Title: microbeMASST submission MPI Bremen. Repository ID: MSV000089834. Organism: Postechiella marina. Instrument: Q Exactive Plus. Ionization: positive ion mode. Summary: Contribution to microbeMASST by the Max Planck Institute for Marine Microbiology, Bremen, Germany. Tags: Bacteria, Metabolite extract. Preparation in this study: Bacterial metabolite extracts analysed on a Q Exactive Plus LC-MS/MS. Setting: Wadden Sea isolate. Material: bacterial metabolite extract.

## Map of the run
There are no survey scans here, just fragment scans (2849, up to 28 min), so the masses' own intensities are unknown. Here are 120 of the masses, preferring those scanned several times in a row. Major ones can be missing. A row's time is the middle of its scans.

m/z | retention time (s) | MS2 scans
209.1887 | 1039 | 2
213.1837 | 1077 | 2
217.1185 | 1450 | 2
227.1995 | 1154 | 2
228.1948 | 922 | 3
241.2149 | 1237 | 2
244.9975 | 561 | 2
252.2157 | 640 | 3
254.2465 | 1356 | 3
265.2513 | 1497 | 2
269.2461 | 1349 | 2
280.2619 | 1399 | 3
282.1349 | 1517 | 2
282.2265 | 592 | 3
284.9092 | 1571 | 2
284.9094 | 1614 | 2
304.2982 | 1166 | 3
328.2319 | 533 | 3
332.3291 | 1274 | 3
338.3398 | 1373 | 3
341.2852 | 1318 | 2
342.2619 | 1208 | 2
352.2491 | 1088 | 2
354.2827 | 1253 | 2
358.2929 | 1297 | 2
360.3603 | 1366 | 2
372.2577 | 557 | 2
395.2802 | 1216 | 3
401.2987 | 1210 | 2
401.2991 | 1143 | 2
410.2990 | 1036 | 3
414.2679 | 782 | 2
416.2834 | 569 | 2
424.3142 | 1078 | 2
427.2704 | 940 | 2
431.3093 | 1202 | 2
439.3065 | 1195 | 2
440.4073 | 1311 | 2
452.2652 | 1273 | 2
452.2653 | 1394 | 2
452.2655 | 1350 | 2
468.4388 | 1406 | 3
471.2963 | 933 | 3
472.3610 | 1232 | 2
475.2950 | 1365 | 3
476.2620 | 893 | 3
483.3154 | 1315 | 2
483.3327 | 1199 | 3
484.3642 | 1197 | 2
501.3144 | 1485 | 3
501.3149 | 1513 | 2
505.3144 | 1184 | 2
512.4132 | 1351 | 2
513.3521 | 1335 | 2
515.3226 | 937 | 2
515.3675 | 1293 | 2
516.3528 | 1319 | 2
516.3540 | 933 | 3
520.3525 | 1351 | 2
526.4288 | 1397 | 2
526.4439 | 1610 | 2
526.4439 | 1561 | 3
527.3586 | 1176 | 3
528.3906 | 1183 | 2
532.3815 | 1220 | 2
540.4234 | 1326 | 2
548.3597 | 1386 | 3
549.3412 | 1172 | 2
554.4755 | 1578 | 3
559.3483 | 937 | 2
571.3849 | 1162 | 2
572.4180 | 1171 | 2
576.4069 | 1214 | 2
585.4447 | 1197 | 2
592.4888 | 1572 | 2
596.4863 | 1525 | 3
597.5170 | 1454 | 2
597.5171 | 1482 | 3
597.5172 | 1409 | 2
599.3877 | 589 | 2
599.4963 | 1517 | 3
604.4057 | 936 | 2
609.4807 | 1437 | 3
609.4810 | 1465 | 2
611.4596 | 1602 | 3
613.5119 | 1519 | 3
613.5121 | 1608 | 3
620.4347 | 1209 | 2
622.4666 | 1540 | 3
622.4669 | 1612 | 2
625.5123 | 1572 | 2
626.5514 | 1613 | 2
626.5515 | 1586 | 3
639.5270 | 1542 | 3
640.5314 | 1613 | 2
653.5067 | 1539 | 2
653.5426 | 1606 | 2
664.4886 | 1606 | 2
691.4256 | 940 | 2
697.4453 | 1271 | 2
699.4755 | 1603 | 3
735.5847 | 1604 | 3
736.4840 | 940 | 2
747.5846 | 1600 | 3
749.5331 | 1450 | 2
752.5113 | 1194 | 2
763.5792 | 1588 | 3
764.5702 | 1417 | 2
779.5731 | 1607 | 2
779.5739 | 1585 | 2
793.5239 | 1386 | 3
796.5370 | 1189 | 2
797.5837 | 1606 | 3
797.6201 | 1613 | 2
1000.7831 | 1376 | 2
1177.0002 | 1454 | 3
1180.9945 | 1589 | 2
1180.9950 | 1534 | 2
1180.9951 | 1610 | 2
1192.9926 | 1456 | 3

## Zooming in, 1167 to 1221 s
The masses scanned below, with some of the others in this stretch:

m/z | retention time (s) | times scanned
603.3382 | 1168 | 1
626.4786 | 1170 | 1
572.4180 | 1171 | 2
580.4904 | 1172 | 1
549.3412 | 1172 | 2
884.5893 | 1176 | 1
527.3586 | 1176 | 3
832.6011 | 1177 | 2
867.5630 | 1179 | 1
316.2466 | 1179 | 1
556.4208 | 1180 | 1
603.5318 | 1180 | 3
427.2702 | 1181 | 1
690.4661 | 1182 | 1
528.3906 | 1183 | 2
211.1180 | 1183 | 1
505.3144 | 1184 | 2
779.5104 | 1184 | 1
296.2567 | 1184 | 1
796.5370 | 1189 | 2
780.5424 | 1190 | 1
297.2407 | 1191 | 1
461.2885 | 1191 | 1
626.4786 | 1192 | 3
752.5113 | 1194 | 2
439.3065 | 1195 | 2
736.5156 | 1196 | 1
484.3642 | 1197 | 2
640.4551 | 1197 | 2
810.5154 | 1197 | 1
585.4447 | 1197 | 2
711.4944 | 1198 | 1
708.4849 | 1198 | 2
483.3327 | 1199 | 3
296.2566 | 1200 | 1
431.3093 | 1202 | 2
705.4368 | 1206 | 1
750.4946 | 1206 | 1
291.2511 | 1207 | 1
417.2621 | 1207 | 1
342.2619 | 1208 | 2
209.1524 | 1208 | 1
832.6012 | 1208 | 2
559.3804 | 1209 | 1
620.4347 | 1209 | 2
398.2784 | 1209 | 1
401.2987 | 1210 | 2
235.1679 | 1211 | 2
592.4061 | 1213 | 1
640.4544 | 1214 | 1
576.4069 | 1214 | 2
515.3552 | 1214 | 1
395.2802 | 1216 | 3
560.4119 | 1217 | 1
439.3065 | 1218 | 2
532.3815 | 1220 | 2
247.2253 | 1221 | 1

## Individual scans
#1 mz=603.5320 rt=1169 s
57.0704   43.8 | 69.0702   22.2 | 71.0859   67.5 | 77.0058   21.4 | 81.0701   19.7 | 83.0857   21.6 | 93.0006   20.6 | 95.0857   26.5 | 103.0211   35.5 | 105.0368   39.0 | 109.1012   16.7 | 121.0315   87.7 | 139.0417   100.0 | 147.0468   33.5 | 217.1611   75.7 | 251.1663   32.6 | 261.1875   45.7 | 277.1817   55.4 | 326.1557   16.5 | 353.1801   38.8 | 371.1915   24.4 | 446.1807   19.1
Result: Ion formula probably C39H71O4+. Some main peaks are unassigned, so the spectrum may be mixed.

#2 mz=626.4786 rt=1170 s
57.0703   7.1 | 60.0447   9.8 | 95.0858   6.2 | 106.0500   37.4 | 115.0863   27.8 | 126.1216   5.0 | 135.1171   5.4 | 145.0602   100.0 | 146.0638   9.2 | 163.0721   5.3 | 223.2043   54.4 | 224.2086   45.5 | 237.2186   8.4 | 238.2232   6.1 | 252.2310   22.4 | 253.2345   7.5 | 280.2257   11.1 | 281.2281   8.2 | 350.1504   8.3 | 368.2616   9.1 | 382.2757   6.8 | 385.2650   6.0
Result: Ion C35H65N2O7+, likely [M+H]+ of C35H64N2O7; structure open. Estimated probability 0.92. Class: Carboxylic acids and derivatives. The selected precursor is its M+1 isotope peak.

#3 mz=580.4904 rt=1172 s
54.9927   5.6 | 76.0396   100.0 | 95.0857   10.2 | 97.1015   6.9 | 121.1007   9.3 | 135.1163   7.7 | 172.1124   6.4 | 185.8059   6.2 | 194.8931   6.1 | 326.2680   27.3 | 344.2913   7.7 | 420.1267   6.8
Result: Ion formula probably C35H66NO5+. Estimated probability 0.85.
Ranked candidates for C35H65NO5 [M+H]+:
- 2-[9-[(Z)-tridec-9-enoyl]oxyicosanoylamino]acetic acid, CCCC=CCCCCCCCC(=O)OC(CCCCCCCCCCC)CCCCCCCC(=O)NCC(=O)O: 13%
- 2-[9-[(Z)-tetradec-9-enoyl]oxynonadecanoylamino]acetic acid, CCCCC=CCCCCCCCC(=O)OC(CCCCCCCCCC)CCCCCCCC(=O)NCC(=O)O: 12%
- 2-[9-[(Z)-hexadec-9-enoyl]oxyheptadecanoylamino]acetic acid, CCCCCCC=CCCCCCCCC(=O)OC(CCCCCCCC)CCCCCCCC(=O)NCC(=O)O: 12%
- 2-[9-[(Z)-pentadec-9-enoyl]oxyoctadecanoylamino]acetic acid, CCCCCC=CCCCCCCCC(=O)OC(CCCCCCCCC)CCCCCCCC(=O)NCC(=O)O: 10%
- 2-[[(Z)-9-undecanoyloxydocos-13-enoyl]amino]acetic acid, CCCCCCCCC=CCCCC(CCCCCCCC(=O)NCC(=O)O)OC(=O)CCCCCCCCCC: 7%
- not listed: 46%
Peak assignments:
- 76.0396 C2H6NO2+
- 95.0857 C7H11+
- 97.1015 C7H13+
- 121.1007 C9H13+
- 135.1163 C10H15+
- 172.1124 C12H14N+
- 326.2680 C19H36NO3+

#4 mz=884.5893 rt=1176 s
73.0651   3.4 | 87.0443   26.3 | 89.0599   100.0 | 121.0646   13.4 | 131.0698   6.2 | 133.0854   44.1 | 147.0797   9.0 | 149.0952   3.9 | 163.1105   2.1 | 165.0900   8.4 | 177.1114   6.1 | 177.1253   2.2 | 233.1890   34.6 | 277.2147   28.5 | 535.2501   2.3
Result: [M+NH4]+ of C44H82O16; best candidate, uncertain: CC(C)(C)CC(C)(C)c1ccc(OCCOCCOCCOCCOCCOCCOCCOCCOCCOCCOCCOCCOCCOCCOCCO)cc1. Estimated probability 0.55.
Ranked candidates for C44H82O16 [M+NH4]+:
- CC(C)(C)CC(C)(C)c1ccc(OCCOCCOCCOCCOCCOCCOCCOCCOCCOCCOCCOCCOCCOCCOCCO)cc1: 55%
- not listed: 45%
Peak assignments:
- 87.0443 C4H7O2+
- 89.0599 C4H9O2+
- 121.0646 C8H9O+
- 131.0698 C6H11O3+
- 133.0854 C6H13O3+
- 147.0797 C10H11O+
- 165.0900 C10H13O2+
- 177.1114 C8H17O4+
- 233.1890 C16H25O+
- 277.2147 C18H29O2+

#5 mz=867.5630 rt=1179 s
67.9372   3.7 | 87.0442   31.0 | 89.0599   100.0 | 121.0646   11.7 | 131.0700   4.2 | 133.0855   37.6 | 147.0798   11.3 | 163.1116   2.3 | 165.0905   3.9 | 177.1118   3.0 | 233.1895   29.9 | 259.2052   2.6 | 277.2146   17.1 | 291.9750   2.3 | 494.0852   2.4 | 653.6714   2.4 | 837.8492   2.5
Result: Appears at about the same time as scan 4, and the two masses fit one molecule, C44H82O16, as [M+NH4]+ there and [M+H]+ here. That would make the ion C44H83O16+.
Ranked candidates for C44H82O16 [M+H]+:
- CC(C)(C)CC(C)(C)c1ccc(OCCOCCOCCOCCOCCOCCOCCOCCOCCOCCOCCOCCOCCOCCOCCO)cc1: 41%
- CCCCCCCCc1ccc(OCCOCCOCCOCCOCCOCCOCCOCCOCCOCCOCCOCCOCCOCCOCCO)cc1: 13%
- not listed: 46%
Peak assignments:
- 87.0442 C4H7O2+
- 89.0599 C4H9O2+
- 121.0646 C8H9O+
- 131.0700 C6H11O3+
- 133.0855 C6H13O3+
- 147.0798 C10H11O+
- 233.1895 C16H25O+
- 277.2146 C18H29O2+

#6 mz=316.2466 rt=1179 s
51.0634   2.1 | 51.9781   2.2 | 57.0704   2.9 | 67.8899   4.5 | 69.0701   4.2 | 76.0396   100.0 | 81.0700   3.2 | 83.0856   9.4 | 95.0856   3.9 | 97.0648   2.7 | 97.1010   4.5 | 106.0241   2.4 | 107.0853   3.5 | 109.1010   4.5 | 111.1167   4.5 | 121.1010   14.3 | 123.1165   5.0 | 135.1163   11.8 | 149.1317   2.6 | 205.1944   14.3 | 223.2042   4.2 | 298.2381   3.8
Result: The ion is C17H34NO4+. Estimated probability 1.00. Class: Carboxylic acids and derivatives.
Peak assignments:
- 69.0701 C5H9+
- 76.0396 C2H6NO2+
- 83.0856 C6H11+
- 97.1010 C7H13+
- 109.1010 C8H13+
- 111.1167 C8H15+
- 121.1010 C9H13+
- 123.1165 C9H15+
- 135.1163 C10H15+
- 205.1944 C15H25+

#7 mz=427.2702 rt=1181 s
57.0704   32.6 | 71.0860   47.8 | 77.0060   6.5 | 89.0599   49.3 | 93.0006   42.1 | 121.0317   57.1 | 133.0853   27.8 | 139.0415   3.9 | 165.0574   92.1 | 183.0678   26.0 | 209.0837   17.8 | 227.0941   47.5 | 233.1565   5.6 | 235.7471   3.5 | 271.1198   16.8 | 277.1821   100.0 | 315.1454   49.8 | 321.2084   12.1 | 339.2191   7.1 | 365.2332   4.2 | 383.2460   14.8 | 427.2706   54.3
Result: Ion C20H43O7S+, likely [M+H]+ of C20H42O7S; structure open. Estimated probability 0.80. Class: Organooxygen compounds.
Peak assignments:
- 57.0704 C4H9+
- 71.0860 C5H11+
- 77.0060 C2H5OS+
- 89.0599 C4H9O2+
- 93.0006 C2H5O2S+
- 121.0317 C4H9O2S+
- 133.0853 C6H13O3+
- 165.0574 C6H13O3S+
- 183.0678 C6H15O4S+
- 209.0837 C8H17O4S+
- 227.0941 C8H19O5S+
- 233.1565 C12H25O2S+
- 271.1198 C10H23O6S+
- 277.1821 C14H29O3S+
- 315.1454 C12H27O7S+
- 321.2084 C16H33O4S+
- 339.2191 C16H35O5S+ (loss of C4H8O2)
- 383.2460 C18H39O6S+ (loss of C2H4O)
- 427.2706 C20H43O7S+ precursor

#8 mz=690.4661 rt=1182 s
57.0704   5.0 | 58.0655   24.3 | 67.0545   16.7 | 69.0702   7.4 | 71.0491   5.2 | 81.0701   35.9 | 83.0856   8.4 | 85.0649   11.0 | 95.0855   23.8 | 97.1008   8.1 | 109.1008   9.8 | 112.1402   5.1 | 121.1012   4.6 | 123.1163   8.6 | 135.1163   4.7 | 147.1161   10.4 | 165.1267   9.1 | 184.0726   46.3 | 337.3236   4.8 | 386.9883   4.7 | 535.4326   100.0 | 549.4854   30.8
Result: Ion C36H69NO9P+, likely [M+H]+ of C36H68NO9P; structure open. Estimated probability 0.74. Class: Glycerophospholipids.
Peak assignments:
- 57.0704 C4H9+
- 58.0655 C3H8N+
- 67.0545 C5H7+
- 69.0702 C5H9+
- 71.0491 C4H7O+
- 81.0701 C6H9+
- 83.0856 C6H11+
- 85.0649 C5H9O+
- 95.0855 C7H11+
- 97.1008 C7H13+
- 109.1008 C8H13+
- 121.1012 C9H13+
- 123.1163 C9H15+
- 135.1163 C10H15+
- 147.1161 C11H15+
- 165.1267 C11H17O+
- 184.0726 C5H15NO4P+
- 535.4326 C33H59O5+
- 549.4854 C35H65O4+

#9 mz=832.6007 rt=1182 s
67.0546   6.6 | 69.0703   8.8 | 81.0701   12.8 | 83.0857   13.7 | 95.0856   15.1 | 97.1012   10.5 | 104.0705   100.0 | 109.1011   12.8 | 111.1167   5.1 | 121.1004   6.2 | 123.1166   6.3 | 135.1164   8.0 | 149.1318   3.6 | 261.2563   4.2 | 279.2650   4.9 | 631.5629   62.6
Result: By mass alone: 135.1164 C10H15+, 123.1166 C9H15+, 121.1004 C9H13+, 111.1167 C8H15+, 109.1011 C8H13+, 104.0705 C4H10NO2+, 97.1012 C7H13+, 95.0856 C7H11+, 83.0857 C6H11+, 81.0701 C6H9+, 69.0703 C5H9+, 67.0546 C5H7+.

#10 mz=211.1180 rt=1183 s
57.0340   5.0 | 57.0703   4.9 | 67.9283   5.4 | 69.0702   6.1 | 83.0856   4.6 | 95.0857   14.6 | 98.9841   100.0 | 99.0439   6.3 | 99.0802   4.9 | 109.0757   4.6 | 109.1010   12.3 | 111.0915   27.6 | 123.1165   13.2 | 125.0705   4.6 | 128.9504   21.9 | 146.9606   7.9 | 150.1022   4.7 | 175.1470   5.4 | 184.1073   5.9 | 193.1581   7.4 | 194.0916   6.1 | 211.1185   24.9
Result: By mass alone: 111.0915 C6H11N2+.

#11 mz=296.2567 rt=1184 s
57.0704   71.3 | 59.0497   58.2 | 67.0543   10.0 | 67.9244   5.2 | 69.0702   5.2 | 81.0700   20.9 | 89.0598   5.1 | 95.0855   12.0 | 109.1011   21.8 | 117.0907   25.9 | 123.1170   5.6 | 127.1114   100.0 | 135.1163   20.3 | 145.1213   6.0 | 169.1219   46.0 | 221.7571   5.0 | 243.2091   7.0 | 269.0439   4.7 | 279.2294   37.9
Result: The ion is C18H34NO2+. Estimated probability 0.99.
Peak assignments:
- 57.0704 C4H9+
- 59.0497 C3H7O+
- 67.0543 C5H7+
- 69.0702 C5H9+
- 81.0700 C6H9+
- 95.0855 C7H11+
- 109.1011 C8H13+
- 117.0907 C6H13O2+
- 123.1170 C9H15+
- 127.1114 C8H15O+
- 135.1163 C10H15+
- 145.1213 C8H17O2+
- 169.1219 C10H17O2+

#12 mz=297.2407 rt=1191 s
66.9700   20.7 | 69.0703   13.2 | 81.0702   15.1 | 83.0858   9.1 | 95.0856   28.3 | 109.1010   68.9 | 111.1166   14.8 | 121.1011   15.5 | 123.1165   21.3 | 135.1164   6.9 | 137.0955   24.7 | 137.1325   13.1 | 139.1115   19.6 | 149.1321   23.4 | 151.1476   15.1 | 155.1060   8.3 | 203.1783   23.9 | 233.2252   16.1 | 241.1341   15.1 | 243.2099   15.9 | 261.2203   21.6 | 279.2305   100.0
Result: The ion is C18H33O3+. Estimated probability 1.00.
Peak assignments:
- 69.0703 C5H9+
- 81.0702 C6H9+
- 83.0858 C6H11+
- 95.0856 C7H11+
- 109.1010 C8H13+
- 111.1166 C8H15+
- 121.1011 C9H13+
- 123.1165 C9H15+
- 135.1164 C10H15+
- 137.0955 C9H13O+
- 137.1325 C10H17+
- 139.1115 C9H15O+
- 149.1321 C11H17+
- 151.1476 C11H19+
- 155.1060 C9H15O2+
- 203.1783 C15H23+
- 233.2252 C17H29+ (loss of CH2O2 + H2O)
- 243.2099 C18H27+ (loss of 3 H2O)
- 261.2203 C18H29O+ (loss of 2 H2O)
- 279.2305 C18H31O2+ (loss of H2O)

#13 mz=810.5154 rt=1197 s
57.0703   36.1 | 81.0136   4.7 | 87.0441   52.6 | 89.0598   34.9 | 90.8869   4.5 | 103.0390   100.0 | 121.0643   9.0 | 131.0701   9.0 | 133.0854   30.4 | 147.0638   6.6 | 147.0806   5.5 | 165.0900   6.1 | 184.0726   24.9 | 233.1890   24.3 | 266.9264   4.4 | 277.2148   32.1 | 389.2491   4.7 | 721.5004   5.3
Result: Ion C40H76NO15+, likely [M+NH4]+ of C40H72O15; structure open. Estimated probability 0.99. Class: Benzene and substituted derivatives.
Ranked candidates for C40H72O15 [M+NH4]+:
- CCCCCCCCc1ccc(OCCOCCOCCOCCOCCOCCOCCOCCOCCOCCOCCOCCOCC(=O)O)cc1: 18%
- CC(C)(C)CC(C)(C)c1ccc(OCCOCCOCCOCCOCCOCCOCCOCCOCCOCCOCCOCCOCC(=O)O)cc1 (in silico): 16%
- not listed: 66%
Peak assignments:
- 57.0703 C4H9+
- 87.0441 C4H7O2+
- 89.0598 C4H9O2+
- 103.0390 C4H7O3+
- 121.0643 C8H9O+
- 131.0701 C6H11O3+
- 133.0854 C6H13O3+
- 147.0806 C10H11O+
- 165.0900 C10H13O2+
- 233.1890 C16H25O+
- 277.2148 C18H29O2+

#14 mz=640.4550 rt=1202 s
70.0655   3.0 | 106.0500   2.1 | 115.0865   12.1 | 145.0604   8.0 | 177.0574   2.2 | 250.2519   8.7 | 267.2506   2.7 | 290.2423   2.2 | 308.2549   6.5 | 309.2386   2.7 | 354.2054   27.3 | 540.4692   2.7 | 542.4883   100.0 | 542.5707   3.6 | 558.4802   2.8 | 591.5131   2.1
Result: Ion formula probably C34H67NNaO6S+. Estimated probability 0.60.
Ranked candidates for C34H67NO6S [M+Na]+:
- Flavocristamide A, CC(C)CCCCCCCCCC=CC(O)C(CS(=O)(=O)O)NC(=O)CC(O)CCCCCCCCCCCC(C)C: 38%
- not listed: 62%
Peak assignments:
- 250.2519 C17H32N+
- 308.2549 C17H35NNaO2+
- 354.2054 C17H33NNaO3S+
- 542.4883 C34H65NNaO2+ (loss of H2O4S)

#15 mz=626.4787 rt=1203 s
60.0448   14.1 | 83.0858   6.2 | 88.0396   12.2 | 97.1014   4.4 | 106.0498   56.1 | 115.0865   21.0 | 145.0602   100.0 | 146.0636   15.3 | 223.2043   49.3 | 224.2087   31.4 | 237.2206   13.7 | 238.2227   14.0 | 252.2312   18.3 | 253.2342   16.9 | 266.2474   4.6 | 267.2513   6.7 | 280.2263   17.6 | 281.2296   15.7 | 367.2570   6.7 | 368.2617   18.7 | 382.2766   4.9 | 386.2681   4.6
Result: Ion C35H65N2O7+, likely [M+H]+ of C35H64N2O7; structure open. Estimated probability 0.92. Class: Carboxylic acids and derivatives. The selected precursor is its M+1 isotope peak.

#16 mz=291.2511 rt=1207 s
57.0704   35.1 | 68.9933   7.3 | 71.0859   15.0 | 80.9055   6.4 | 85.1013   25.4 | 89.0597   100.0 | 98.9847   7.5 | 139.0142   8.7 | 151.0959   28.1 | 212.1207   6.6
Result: Likely 2-[2-(2-decoxyethoxy)ethoxy]ethanol, CCCCCCCCCCOCCOCCOCCO or a close isomer (C16H34O4, [M+H]+). Estimated probability 0.71. Class: Organooxygen compounds.
Peak assignments:
- 57.0704 C4H9+
- 71.0859 C5H11+
- 85.1013 C6H13+
- 151.0959 C6H15O4+

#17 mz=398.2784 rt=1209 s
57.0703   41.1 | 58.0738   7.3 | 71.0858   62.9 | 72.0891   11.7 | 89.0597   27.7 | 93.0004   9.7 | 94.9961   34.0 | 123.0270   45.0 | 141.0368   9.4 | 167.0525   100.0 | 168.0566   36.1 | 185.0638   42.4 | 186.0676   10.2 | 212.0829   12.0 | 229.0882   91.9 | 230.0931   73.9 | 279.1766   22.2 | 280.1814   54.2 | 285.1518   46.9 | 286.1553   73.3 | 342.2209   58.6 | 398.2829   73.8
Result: By mass alone: 89.0597 C4H9O2+, 71.0858 C5H11+, 57.0703 C4H9+.

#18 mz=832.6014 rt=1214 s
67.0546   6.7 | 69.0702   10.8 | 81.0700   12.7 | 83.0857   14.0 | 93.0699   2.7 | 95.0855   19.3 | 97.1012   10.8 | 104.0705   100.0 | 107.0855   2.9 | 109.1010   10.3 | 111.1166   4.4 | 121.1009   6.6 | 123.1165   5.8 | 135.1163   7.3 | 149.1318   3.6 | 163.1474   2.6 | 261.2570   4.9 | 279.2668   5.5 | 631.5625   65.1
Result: By mass alone: 135.1163 C10H15+, 123.1165 C9H15+, 121.1009 C9H13+, 109.1010 C8H13+, 104.0705 C4H10NO2+, 97.1012 C7H13+, 95.0855 C7H11+, 83.0857 C6H11+, 81.0700 C6H9+, 69.0702 C5H9+, 67.0546 C5H7+.

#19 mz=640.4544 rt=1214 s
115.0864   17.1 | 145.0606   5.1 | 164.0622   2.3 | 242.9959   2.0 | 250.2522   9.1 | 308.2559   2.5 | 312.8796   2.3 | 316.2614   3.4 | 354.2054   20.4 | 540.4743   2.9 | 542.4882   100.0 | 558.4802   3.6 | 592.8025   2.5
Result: Ion formula probably C34H67NNaO6S+. Estimated probability 0.60.
Ranked candidates for C34H67NO6S [M+Na]+:
- Flavocristamide A, CC(C)CCCCCCCCCC=CC(O)C(CS(=O)(=O)O)NC(=O)CC(O)CCCCCCCCCCCC(C)C: 38%
- not listed: 62%
Peak assignments:
- 250.2522 C17H32N+
- 354.2054 C17H33NNaO3S+
- 542.4882 C34H65NNaO2+ (loss of H2O4S)

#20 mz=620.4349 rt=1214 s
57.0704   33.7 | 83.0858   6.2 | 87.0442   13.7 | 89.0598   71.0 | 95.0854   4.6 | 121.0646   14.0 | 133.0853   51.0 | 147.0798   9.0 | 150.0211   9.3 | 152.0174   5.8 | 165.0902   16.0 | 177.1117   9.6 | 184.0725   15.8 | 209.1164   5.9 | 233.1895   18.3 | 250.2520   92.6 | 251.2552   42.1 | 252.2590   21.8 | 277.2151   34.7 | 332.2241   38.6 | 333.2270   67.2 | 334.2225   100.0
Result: Ion formula probably C32H62NO10+. Estimated probability 0.52.
Peak assignments:
- 57.0704 C4H9+
- 83.0858 C6H11+
- 87.0442 C4H7O2+
- 89.0598 C4H9O2+
- 95.0854 C7H11+
- 121.0646 C8H9O+
- 133.0853 C6H13O3+
- 147.0798 C10H11O+
- 165.0902 C10H13O2+
- 177.1117 C8H17O4+
- 209.1164 C12H17O3+
- 233.1895 C16H25O+
- 250.2520 C17H32N+
- 277.2151 C18H29O2+
- 333.2270 C17H33O6+
- 334.2225 C16H32NO6+

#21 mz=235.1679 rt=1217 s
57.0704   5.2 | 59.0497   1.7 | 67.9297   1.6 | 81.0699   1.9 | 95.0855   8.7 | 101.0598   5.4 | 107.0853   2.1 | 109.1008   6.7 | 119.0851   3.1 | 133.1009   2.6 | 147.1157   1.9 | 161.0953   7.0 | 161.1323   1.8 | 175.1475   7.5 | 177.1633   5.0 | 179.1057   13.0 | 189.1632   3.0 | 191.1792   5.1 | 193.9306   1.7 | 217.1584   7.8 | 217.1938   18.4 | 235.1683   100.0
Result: Ion C15H23O2+, likely [M+H]+ of C15H22O2; structure open. Estimated probability 0.87.
Peak assignments:
- 57.0704 C4H9+
- 59.0497 C3H7O+
- 81.0699 C6H9+
- 95.0855 C7H11+
- 101.0598 C5H9O2+
- 107.0853 C8H11+
- 109.1008 C8H13+
- 119.0851 C9H11+
- 133.1009 C10H13+
- 147.1157 C11H15+ (loss of C4H8O2)
- 161.0953 C11H13O+ (loss of C4H10O)
- 161.1323 C12H17+ (loss of C3H6O2)
- 175.1475 C13H19+ (loss of C2H4O2)
- 177.1633 C13H21+ (loss of C2H2O2)
- 179.1057 C11H15O2+ (loss of C4H8)
- 189.1632 C14H21+ (loss of CH2O2)
- 191.1792 C14H23+ (loss of CO2)
- 217.1584 C15H21O+ (loss of H2O)
- 235.1683 C15H23O2+ precursor

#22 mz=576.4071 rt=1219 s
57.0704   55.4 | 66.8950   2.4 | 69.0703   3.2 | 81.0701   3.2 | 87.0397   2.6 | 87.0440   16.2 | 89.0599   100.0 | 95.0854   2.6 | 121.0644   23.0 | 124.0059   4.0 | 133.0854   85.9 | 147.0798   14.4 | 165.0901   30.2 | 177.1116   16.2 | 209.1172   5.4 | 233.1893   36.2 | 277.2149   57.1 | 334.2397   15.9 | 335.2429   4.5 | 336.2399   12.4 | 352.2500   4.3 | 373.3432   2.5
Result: [M+NH4]+ of C30H54O9; best candidate, uncertain: Anapoe-X-114, CC(C)(C)CC(C)(C)c1ccc(OCCOCCOCCOCCOCCOCCOCCOCCO)cc1. Estimated probability 0.51.
Ranked candidates for C30H54O9 [M+NH4]+:
- Anapoe-X-114, CC(C)(C)CC(C)(C)c1ccc(OCCOCCOCCOCCOCCOCCOCCOCCO)cc1: 51%
- CCCCCCCCc1ccc(OCCOCCOCCOCCOCCOCCOCCOCCO)cc1: 11%
- not listed: 38%
Peak assignments:
- 57.0704 C4H9+
- 87.0440 C4H7O2+
- 89.0599 C4H9O2+
- 121.0644 C8H9O+
- 133.0854 C6H13O3+
- 147.0798 C10H11O+
- 165.0901 C10H13O2+
- 177.1116 C8H17O4+
- 209.1172 C12H17O3+
- 233.1893 C16H25O+
- 277.2149 C18H29O2+

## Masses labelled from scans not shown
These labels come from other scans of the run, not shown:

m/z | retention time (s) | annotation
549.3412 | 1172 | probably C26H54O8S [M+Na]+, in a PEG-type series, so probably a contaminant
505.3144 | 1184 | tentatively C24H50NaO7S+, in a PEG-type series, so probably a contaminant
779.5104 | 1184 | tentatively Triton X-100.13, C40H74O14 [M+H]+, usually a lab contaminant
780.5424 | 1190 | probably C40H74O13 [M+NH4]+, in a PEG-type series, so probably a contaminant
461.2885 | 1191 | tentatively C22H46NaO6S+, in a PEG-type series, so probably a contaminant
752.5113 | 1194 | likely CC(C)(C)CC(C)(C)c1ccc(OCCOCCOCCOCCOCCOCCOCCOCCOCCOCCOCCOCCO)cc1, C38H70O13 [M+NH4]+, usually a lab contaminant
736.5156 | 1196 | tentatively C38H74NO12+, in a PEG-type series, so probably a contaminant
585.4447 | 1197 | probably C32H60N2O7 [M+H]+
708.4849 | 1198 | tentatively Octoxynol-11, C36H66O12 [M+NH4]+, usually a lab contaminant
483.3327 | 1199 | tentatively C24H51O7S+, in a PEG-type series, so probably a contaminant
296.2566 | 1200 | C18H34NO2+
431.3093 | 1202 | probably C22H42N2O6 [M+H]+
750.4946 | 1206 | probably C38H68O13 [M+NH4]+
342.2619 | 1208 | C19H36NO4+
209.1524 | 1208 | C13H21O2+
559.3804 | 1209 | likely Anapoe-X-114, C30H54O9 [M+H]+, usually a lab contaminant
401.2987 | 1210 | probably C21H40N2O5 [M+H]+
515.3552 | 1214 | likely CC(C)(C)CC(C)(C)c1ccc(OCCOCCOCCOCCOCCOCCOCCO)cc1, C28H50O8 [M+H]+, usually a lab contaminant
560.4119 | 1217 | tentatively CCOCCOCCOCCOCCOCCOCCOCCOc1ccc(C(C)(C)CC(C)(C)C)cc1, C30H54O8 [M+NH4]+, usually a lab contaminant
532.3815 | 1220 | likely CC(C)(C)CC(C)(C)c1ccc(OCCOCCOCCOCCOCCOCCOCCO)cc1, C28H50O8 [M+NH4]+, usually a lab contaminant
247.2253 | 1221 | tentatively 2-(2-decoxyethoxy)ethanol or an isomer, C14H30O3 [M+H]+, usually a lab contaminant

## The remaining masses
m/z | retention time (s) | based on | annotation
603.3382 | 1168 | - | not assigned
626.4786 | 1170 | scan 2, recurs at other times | perhaps an isotope peak of C35H65N2O7+ (perhaps background, or a peak's tail)
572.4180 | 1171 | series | probably an ethoxylated polymer, one of a series with steps of C2H4O
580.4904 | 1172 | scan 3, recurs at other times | tentatively C35H66NO5+ (perhaps background, or a peak's tail)
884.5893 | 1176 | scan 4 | tentatively CC(C)(C)CC(C)(C)c1ccc(OCCOCCOCCOCCOCCOCCOCCOCCOCCOCCOCCOCCOCCOCCOCCO)cc1, C44H82O16 [M+NH4]+, usually a lab contaminant
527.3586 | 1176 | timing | probably [M+H]+ of the molecule that gives 549.3412 (C26H54O8S), in a PEG-type series, so probably a contaminant
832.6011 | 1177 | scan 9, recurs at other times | not assigned (perhaps background, or a peak's tail)
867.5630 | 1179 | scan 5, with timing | probably [M+H]+ of the molecule that gives 884.5893 (C44H82O16), usually a lab contaminant
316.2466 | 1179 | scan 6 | C17H34NO4+
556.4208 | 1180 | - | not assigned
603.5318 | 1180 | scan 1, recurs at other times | tentatively C39H71O4+ (the spectrum may be mixed) (perhaps background, or a peak's tail)
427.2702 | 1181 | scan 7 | probably C20H42O7S [M+H]+
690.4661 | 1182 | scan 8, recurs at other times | probably C36H68NO9P [M+H]+ (perhaps background, or a peak's tail)
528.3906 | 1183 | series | probably an ethoxylated polymer, one of a series with steps of C2H4O
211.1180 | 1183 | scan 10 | not assigned
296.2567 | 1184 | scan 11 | C18H34NO2+
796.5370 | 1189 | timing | probably [M+NH4]+ of the molecule that gives 779.5104 (tentatively Triton X-100.13), usually a lab contaminant
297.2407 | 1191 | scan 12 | C18H33O3+
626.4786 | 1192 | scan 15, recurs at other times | perhaps an isotope peak of C35H65N2O7+ (perhaps background, or a peak's tail)
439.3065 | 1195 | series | probably an ethoxylated polymer, one of a series with steps of C2H4O
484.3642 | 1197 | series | probably an ethoxylated polymer, one of a series with steps of C2H4O
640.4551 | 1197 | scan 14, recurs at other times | tentatively C34H67NNaO6S+ (perhaps background, or a peak's tail)
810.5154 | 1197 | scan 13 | probably C40H72O15 [M+NH4]+, in a PEG-type series, so probably a contaminant
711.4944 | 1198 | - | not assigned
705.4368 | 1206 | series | probably an ethoxylated polymer, one of a series with steps of C2H4O
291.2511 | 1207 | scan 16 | likely 2-[2-(2-decoxyethoxy)ethoxy]ethanol or an isomer, C16H34O4 [M+H]+, usually a lab contaminant
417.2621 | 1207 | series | probably an ethoxylated polymer, one of a series with steps of C2H4O
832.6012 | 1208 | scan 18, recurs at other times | not assigned (perhaps background, or a peak's tail)
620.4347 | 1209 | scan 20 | tentatively C32H62NO10+, in a PEG-type series, so probably a contaminant
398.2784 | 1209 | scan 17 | not assigned
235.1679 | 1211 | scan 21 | probably C15H22O2 [M+H]+
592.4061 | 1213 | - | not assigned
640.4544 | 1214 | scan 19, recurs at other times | tentatively C34H67NNaO6S+ (perhaps background, or a peak's tail)
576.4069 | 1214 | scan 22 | tentatively Anapoe-X-114, C30H54O9 [M+NH4]+, usually a lab contaminant
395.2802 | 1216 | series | probably an ethoxylated polymer, one of a series with steps of C2H4O
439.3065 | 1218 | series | probably an ethoxylated polymer, one of a series with steps of C2H4O

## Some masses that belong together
- At 1172 s, 2 masses probably come from one molecule, C26H54O8S, in a PEG-type series, so probably a contaminant: 549.3412 [M+Na]+ and 527.3586 [M+H]+.
- At 1176 s, 2 masses probably come from one molecule, tentatively CC(C)(C)CC(C)(C)c1ccc(OCCOCCOCCOCCOCCOCCOCCOCCOCCOCCOCCOCCOCCOCCOCCO)cc1 (C44H82O16), usually a lab contaminant: 884.5893 [M+NH4]+ and 867.5630 [M+H]+.
- At 1184 s, 2 masses probably come from one molecule, tentatively Triton X-100.13 (C40H74O14), usually a lab contaminant: 779.5104 [M+H]+ and 796.5370 [M+NH4]+.